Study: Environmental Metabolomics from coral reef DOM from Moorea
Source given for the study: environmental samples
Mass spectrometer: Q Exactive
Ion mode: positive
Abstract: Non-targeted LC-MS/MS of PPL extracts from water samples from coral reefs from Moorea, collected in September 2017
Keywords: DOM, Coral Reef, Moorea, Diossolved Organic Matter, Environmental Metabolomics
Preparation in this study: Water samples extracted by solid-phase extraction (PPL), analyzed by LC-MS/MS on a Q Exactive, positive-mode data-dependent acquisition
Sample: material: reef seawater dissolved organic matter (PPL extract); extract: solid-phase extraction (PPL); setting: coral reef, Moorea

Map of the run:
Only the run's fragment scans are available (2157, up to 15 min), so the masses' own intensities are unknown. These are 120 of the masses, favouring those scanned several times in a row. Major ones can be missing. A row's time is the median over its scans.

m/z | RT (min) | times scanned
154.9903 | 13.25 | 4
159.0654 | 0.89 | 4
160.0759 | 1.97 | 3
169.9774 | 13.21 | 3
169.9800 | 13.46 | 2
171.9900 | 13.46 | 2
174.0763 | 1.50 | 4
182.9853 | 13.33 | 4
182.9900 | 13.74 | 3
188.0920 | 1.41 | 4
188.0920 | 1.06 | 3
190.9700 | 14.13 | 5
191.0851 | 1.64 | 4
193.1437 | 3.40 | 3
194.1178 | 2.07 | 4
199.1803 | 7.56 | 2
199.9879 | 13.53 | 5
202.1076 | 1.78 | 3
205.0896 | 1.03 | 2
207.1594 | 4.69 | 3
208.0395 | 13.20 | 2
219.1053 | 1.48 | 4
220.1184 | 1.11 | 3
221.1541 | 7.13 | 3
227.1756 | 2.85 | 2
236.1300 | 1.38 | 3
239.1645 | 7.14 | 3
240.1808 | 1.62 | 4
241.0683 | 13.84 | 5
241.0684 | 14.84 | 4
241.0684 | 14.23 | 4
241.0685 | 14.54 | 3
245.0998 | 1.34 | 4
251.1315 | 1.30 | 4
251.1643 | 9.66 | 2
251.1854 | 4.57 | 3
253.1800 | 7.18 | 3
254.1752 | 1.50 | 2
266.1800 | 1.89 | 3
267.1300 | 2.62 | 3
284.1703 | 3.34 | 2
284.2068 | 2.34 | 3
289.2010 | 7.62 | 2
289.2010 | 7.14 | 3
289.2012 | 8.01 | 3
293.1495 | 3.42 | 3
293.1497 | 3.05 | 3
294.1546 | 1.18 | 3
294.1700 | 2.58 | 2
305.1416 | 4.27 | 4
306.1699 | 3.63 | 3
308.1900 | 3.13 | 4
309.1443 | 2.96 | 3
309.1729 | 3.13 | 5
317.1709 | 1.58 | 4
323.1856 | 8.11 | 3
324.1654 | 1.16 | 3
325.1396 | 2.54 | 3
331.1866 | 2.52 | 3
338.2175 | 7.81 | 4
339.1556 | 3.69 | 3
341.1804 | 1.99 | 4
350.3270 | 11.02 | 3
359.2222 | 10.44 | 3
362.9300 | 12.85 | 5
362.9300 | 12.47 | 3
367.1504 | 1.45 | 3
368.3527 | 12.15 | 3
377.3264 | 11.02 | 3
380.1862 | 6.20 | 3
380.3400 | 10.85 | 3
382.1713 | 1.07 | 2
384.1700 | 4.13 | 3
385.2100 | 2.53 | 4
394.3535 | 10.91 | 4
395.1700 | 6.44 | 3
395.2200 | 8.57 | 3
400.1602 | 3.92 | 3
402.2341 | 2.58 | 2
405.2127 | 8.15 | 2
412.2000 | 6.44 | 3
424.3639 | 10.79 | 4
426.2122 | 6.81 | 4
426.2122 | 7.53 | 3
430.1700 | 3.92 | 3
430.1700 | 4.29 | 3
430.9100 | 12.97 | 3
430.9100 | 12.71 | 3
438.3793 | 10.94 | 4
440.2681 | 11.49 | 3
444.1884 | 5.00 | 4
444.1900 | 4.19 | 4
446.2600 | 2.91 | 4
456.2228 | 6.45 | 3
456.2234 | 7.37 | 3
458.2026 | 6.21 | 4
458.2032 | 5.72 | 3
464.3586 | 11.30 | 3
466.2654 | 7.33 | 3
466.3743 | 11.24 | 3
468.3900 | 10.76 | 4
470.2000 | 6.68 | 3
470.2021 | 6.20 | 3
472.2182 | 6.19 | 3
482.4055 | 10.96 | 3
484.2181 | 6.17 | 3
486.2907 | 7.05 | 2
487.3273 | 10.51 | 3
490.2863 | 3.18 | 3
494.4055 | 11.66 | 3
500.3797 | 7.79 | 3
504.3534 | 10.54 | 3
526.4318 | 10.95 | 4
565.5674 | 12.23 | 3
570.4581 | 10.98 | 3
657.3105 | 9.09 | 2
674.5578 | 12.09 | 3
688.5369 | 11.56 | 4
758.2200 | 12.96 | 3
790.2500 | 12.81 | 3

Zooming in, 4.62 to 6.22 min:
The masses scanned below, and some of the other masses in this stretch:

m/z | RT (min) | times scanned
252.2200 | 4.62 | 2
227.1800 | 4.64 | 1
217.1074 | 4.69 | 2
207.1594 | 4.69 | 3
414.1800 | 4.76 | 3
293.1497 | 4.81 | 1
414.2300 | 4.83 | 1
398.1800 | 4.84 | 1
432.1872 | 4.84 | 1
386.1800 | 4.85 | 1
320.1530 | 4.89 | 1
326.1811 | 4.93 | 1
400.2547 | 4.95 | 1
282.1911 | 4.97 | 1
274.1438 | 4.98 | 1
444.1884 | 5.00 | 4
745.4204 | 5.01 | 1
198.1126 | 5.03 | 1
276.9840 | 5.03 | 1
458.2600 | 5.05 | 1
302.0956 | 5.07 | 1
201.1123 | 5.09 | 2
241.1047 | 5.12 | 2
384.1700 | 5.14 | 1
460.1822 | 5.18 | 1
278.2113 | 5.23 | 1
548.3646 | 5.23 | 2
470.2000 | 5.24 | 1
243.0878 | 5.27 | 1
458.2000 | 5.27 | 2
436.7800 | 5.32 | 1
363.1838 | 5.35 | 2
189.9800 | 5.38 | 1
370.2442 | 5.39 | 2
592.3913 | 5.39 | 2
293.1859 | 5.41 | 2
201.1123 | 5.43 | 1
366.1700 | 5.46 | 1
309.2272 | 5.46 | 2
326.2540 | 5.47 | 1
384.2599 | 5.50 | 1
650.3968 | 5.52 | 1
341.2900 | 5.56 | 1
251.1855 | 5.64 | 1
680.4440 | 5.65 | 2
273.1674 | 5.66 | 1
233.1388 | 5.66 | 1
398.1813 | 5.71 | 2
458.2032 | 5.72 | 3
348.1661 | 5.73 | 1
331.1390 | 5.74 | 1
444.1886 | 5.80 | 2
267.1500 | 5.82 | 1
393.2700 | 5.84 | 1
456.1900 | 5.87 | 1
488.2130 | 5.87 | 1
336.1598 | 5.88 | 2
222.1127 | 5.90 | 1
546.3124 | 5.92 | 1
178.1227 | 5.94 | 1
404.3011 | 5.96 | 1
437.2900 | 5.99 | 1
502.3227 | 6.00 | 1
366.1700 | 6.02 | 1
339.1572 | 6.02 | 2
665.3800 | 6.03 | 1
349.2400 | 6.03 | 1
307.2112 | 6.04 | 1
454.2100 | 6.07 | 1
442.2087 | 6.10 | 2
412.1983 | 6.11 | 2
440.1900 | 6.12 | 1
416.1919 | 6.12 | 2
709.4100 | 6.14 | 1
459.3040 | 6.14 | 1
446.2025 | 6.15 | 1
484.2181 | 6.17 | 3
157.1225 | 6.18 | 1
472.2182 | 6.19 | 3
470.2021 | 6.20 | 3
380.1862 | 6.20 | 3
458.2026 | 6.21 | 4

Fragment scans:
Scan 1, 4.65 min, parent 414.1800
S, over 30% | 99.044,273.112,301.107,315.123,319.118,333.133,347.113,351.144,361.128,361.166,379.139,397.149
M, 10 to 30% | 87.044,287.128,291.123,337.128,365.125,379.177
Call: Reads as metal adduct ion.

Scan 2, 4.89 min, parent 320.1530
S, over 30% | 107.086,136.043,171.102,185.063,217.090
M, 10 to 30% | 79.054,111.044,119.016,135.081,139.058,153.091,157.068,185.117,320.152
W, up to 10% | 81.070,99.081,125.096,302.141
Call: Ion C14H26NO5S+, likely [M+H]+ of C14H25NO5S; structure open.

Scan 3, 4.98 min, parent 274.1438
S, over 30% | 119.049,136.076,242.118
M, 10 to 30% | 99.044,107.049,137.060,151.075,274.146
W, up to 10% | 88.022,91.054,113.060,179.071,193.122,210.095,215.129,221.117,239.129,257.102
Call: Ion C16H20NO3+, likely [M+H]+ of C16H19NO3; structure open.

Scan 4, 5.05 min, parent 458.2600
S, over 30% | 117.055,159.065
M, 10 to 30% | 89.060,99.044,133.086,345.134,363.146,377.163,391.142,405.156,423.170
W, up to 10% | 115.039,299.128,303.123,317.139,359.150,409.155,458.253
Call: Ion C19H40NO11+, likely [M+NH4]+ of C19H36O11; structure open.
Structure candidates, most likely first:
- COC(=O)CCOCCOCCOCCOCCOCCOCCOCC(=O)OC as [M+NH4]+, p=0.05
- COC(=O)COCCOCCOCCOCCOCCOCCOCCOC(C)=O as [M+NH4]+, p=0.04
- NOCCOCCOCCOCCOCCOCCOCCOCCOCCC(=O)O as [M+H]+, p=0.03
- something else, p=0.88

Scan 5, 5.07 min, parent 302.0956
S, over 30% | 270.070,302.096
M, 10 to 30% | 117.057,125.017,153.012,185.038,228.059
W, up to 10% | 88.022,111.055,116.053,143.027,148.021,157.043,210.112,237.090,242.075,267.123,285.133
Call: Ion C15H16N3O2S+, likely [M+H]+ of C15H15N3O2S; structure open.

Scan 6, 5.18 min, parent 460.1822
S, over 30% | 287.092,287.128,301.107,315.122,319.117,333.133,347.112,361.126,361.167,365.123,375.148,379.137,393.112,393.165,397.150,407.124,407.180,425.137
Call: The ion is C20H30NO11+.

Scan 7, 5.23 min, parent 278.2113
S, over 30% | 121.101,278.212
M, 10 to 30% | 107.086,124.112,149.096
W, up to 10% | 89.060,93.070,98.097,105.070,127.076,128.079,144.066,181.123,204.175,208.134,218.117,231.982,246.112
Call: The ion is C17H28NO2+.

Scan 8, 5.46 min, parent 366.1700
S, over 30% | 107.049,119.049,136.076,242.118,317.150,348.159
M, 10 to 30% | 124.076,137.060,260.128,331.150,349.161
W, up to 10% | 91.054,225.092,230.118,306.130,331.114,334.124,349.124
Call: The ion is C22H24NO4+.

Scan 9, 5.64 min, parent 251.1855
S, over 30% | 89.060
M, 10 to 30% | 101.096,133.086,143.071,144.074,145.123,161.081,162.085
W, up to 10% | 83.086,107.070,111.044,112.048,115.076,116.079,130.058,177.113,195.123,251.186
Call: Tentative: Tetraethyleneglycol monobutyl ether (C12H26O5, [M+H]+), C(COCCOCCOCCCC)OCCO, or a close isomer.

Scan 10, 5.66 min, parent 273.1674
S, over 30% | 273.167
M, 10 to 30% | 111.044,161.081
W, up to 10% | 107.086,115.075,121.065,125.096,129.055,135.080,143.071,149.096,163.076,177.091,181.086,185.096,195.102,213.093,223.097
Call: Appears at about the same time as scan 9, and the two masses fit one molecule, C12H26O5, as [M+H]+ there and [M+Na]+ here. The ion is then C12H26NaO5+.

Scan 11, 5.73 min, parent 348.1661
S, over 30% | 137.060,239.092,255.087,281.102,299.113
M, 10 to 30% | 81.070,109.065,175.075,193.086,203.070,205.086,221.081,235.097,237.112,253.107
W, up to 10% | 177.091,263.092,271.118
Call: Ion C15H26NO8+, likely [M+NH4]+ of C15H22O8; structure open.

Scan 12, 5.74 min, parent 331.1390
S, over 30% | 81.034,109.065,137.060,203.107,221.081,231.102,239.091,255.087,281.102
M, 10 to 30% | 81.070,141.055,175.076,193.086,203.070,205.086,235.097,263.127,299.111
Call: Appears at about the same time as scan 11, and the two masses fit one molecule, C15H22O8, as [M+NH4]+ there and [M+H]+ here. That would make the ion C15H23O8+.

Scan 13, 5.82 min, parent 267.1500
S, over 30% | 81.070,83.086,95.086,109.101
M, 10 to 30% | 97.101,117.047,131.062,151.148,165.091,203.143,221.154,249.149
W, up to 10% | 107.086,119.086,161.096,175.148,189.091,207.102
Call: Fragments with one fitting formula: 109.101 C8H13+, 97.101 C7H13+, 95.086 C7H11+, 83.086 C6H11+, 81.070 C6H9+. Candidate ion formulas, none certain: C17H19N2O+ 0.13. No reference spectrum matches.

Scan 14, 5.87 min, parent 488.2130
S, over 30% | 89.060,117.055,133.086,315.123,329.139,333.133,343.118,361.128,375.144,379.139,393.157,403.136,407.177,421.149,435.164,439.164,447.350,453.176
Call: Ion C22H34NO11+, likely [M+NH4]+ of C22H30O11; structure open.

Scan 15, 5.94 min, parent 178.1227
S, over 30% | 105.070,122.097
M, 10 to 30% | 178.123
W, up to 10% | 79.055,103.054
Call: Ion C11H16NO+, likely [M+H]+ of C11H15NO; structure open.
Structure candidates for C11H15NO [M+H]+, most likely first:
- N-Phenethylpropionamide, CCC(=O)NCCc1ccccc1, p=0.31
- something else, p=0.69

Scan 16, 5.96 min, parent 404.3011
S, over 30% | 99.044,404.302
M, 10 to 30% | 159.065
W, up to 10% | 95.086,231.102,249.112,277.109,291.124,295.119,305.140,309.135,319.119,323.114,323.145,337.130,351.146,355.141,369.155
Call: Fragments with one fitting formula: 159.065 C7H11O4+, 99.044 C5H7O2+, 95.086 C7H11+. No confident formula. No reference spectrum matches.

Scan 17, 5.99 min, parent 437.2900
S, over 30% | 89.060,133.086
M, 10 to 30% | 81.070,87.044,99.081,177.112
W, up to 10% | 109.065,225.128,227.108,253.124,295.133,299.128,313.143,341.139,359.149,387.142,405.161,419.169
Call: Ion formula probably C25H41O6+.

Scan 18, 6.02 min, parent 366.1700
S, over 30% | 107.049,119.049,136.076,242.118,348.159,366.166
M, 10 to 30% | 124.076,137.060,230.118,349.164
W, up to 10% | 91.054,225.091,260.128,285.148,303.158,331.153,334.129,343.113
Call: The ion is C22H24NO4+.

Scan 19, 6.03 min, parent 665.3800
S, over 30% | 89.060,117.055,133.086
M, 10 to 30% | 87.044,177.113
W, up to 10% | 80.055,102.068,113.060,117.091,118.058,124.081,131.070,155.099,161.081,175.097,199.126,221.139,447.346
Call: Ion C28H58NO16+, likely [M+NH4]+ of C28H54O16; structure open. The selected precursor is its M+1 isotope peak.

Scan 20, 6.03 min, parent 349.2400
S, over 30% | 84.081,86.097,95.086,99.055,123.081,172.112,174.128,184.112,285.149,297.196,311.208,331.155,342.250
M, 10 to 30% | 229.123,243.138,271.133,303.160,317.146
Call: Fragments with one fitting formula: 174.128 C12H16N+, 172.112 C12H14N+, 123.081 C8H11O+, 99.055 C4H7N2O+, 86.097 C5H12N+. Possible markers: 86.097 (leucine or isoleucine immonium). No confident formula. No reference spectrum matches.

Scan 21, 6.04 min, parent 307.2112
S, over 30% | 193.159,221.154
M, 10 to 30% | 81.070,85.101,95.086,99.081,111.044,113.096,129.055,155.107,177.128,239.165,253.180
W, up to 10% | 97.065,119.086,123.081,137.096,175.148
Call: The ion is C15H31O6+. This ion alone may not settle the call.

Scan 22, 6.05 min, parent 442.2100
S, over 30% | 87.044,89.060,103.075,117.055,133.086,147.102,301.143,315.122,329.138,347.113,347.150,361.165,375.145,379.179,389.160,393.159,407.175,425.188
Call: Fragments with one fitting formula: 133.086 C6H13O3+, 117.055 C5H9O3+, 103.075 C5H11O2+, 89.060 C4H9O2+, 87.044 C4H7O2+. Possible markers: 133.086 (polyethylene glycol unit), 89.060 (polyethylene glycol unit). No confident formula. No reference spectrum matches.

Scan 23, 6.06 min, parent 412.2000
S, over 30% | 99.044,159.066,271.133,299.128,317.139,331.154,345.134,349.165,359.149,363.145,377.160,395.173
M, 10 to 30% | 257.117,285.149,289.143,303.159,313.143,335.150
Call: Neutral losses: NH3 to 395.173. Fragments with one fitting formula: 159.066 C7H11O4+, 99.044 C5H7O2+. No confident formula. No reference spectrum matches.

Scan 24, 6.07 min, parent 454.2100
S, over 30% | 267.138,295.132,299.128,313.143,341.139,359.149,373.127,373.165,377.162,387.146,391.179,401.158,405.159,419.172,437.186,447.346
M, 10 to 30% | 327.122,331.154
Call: Neutral losses: H2O + NH3 to 419.172. Candidate ion formulas, none certain: C23H33KN3O4+ 0.10; C22H33ClN3O5+ 0.08. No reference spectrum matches.

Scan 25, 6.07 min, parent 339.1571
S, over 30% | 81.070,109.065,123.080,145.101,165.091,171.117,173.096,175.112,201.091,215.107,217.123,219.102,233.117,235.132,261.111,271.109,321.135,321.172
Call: The ion is C19H24NaO4+. This ion alone may not settle the call.

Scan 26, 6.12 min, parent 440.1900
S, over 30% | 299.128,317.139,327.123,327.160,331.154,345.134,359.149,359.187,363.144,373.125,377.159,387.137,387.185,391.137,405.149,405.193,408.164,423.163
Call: Neutral losses: NH3 to 423.163, CH4O to 408.164. Ion C21H30NO9+, likely [M+NH4]+ of C21H26O9; structure open.

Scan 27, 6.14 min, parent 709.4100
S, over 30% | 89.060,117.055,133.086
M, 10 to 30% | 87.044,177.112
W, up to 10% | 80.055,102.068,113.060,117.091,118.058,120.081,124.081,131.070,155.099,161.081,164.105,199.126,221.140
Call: Fragments with one fitting formula: 133.086 C6H13O3+, 117.091 C6H13O2+, 117.055 C5H9O3+, 89.060 C4H9O2+, 87.044 C4H7O2+. Possible markers: 133.086 (polyethylene glycol unit), 89.060 (polyethylene glycol unit). No confident formula. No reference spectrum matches.

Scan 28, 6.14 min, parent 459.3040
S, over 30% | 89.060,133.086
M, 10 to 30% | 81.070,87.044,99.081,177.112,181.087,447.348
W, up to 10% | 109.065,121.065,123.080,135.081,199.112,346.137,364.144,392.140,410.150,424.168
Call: Fragments with one fitting formula: 133.086 C6H13O3+, 99.081 C6H11O+, 89.060 C4H9O2+, 87.044 C4H7O2+, 81.070 C6H9+. Possible markers: 133.086 (polyethylene glycol unit), 89.060 (polyethylene glycol unit). No confident formula. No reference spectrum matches.

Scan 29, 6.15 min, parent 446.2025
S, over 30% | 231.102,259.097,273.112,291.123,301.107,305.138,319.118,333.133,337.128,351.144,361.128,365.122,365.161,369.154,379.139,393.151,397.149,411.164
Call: Neutral losses: H2O + NH3 to 411.164. Ion C20H32NO10+, likely [M+NH4]+ of C20H28O10; structure open.

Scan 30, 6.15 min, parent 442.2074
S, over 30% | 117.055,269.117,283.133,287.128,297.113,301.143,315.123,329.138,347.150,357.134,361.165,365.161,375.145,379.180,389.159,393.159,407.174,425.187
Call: Ion C21H32NO9+, likely [M+NH4]+ of C21H28O9; structure open.

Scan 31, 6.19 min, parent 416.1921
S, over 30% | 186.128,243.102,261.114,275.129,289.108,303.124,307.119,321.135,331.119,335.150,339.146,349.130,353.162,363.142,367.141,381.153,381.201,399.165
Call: Neutral losses: NH3 to 399.165. The ion is C19H30NO9+.

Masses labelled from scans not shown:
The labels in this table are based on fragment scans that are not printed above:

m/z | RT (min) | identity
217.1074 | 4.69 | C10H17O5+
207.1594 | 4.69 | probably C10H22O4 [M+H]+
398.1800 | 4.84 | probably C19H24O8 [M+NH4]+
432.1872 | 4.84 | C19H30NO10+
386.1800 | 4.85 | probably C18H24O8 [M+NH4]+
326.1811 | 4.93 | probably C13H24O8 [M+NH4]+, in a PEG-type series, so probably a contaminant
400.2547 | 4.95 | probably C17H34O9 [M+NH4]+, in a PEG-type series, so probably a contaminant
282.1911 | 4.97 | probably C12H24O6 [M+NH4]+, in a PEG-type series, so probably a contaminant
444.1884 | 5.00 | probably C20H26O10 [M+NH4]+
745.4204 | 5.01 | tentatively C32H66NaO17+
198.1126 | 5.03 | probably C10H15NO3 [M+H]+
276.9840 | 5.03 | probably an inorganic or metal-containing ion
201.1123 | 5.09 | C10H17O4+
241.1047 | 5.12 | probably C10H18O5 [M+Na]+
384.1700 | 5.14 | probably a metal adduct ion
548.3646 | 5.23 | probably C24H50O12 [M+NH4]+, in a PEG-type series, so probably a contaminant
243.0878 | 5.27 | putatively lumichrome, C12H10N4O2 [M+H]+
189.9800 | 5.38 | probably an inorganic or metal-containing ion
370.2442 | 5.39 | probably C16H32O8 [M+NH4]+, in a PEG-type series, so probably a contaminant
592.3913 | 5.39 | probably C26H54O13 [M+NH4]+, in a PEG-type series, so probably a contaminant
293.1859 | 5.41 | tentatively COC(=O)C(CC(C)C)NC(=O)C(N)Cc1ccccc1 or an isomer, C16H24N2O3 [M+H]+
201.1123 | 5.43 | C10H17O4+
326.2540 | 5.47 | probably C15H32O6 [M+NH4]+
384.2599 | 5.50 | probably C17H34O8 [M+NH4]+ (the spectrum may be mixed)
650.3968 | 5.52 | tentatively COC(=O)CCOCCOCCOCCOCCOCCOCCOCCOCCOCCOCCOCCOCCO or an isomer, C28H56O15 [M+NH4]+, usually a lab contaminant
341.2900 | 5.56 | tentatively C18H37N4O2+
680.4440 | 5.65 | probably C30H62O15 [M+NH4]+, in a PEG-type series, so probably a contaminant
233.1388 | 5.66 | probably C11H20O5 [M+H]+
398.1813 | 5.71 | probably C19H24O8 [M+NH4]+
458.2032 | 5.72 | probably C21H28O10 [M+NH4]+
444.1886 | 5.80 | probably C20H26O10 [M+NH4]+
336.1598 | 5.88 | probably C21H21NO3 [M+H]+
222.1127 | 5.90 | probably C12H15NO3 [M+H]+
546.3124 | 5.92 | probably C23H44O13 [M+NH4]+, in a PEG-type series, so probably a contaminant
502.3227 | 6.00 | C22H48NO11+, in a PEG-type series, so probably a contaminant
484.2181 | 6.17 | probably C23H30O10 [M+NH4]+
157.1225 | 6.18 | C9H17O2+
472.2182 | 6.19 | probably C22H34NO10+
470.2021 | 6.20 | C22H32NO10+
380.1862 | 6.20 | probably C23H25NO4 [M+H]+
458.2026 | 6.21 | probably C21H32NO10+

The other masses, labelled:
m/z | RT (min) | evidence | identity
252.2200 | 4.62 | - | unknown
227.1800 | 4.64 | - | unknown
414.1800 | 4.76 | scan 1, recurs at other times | probably a metal adduct ion (perhaps background, or a peak's tail)
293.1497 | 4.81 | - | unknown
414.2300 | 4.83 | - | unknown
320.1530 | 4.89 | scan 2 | probably C14H25NO5S [M+H]+
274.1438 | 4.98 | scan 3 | probably C16H19NO3 [M+H]+
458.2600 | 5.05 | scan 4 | probably C19H36O11 [M+NH4]+, in a PEG-type series, so probably a contaminant
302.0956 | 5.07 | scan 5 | probably C15H15N3O2S [M+H]+
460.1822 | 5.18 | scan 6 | C20H30NO11+
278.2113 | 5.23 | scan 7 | C17H28NO2+
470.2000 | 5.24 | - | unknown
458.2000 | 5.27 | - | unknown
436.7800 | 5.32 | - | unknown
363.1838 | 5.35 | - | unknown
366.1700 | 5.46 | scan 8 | C22H24NO4+
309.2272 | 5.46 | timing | probably [M+H]+ of the molecule that gives 326.2540 (C15H32O6)
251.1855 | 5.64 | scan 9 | tentatively Tetraethyleneglycol monobutyl ether or an isomer, C12H26O5 [M+H]+, usually a lab contaminant
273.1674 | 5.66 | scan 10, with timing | probably [M+Na]+ of the molecule that gives 251.1855 (tentatively Tetraethyleneglycol monobutyl ether or an isomer), usually a lab contaminant
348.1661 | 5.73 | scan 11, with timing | probably [M+NH4]+ of the molecule that gives 331.1390 (C15H22O8)
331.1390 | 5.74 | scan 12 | probably C15H22O8 [M+H]+
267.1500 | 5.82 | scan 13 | unknown
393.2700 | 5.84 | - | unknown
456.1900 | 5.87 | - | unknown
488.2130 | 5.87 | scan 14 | probably C22H30O11 [M+NH4]+
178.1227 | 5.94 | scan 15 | probably C11H15NO [M+H]+
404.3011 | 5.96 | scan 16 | unknown
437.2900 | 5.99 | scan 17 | tentatively C25H41O6+
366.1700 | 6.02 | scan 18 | C22H24NO4+
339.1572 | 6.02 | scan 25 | probably C19H24NaO4+
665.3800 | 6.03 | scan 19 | perhaps an isotope peak of C28H58NO16+
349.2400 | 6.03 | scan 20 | unknown
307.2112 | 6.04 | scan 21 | probably C15H31O6+
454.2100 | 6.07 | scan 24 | unknown
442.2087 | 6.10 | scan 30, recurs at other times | probably C21H28O9 [M+NH4]+ (perhaps background, or a peak's tail)
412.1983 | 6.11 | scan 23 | unknown
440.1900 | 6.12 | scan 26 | probably C21H26O9 [M+NH4]+
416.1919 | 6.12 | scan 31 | probably C19H30NO9+
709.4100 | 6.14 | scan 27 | unknown
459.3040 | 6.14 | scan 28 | unknown
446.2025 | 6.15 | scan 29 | probably C20H28O10 [M+NH4]+

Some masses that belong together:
- At 5.47 min, 2 masses probably come from one molecule, C15H32O6: 326.2540 [M+NH4]+ and 309.2272 [M+H]+.
- At 5.64 min, 2 masses probably come from one molecule, tentatively Tetraethyleneglycol monobutyl ether or an isomer (C12H26O5), usually a lab contaminant: 251.1855 [M+H]+ and 273.1674 [M+Na]+.
- At 5.74 min, 2 masses probably come from one molecule, C15H22O8: 331.1390 [M+H]+ and 348.1661 [M+NH4]+.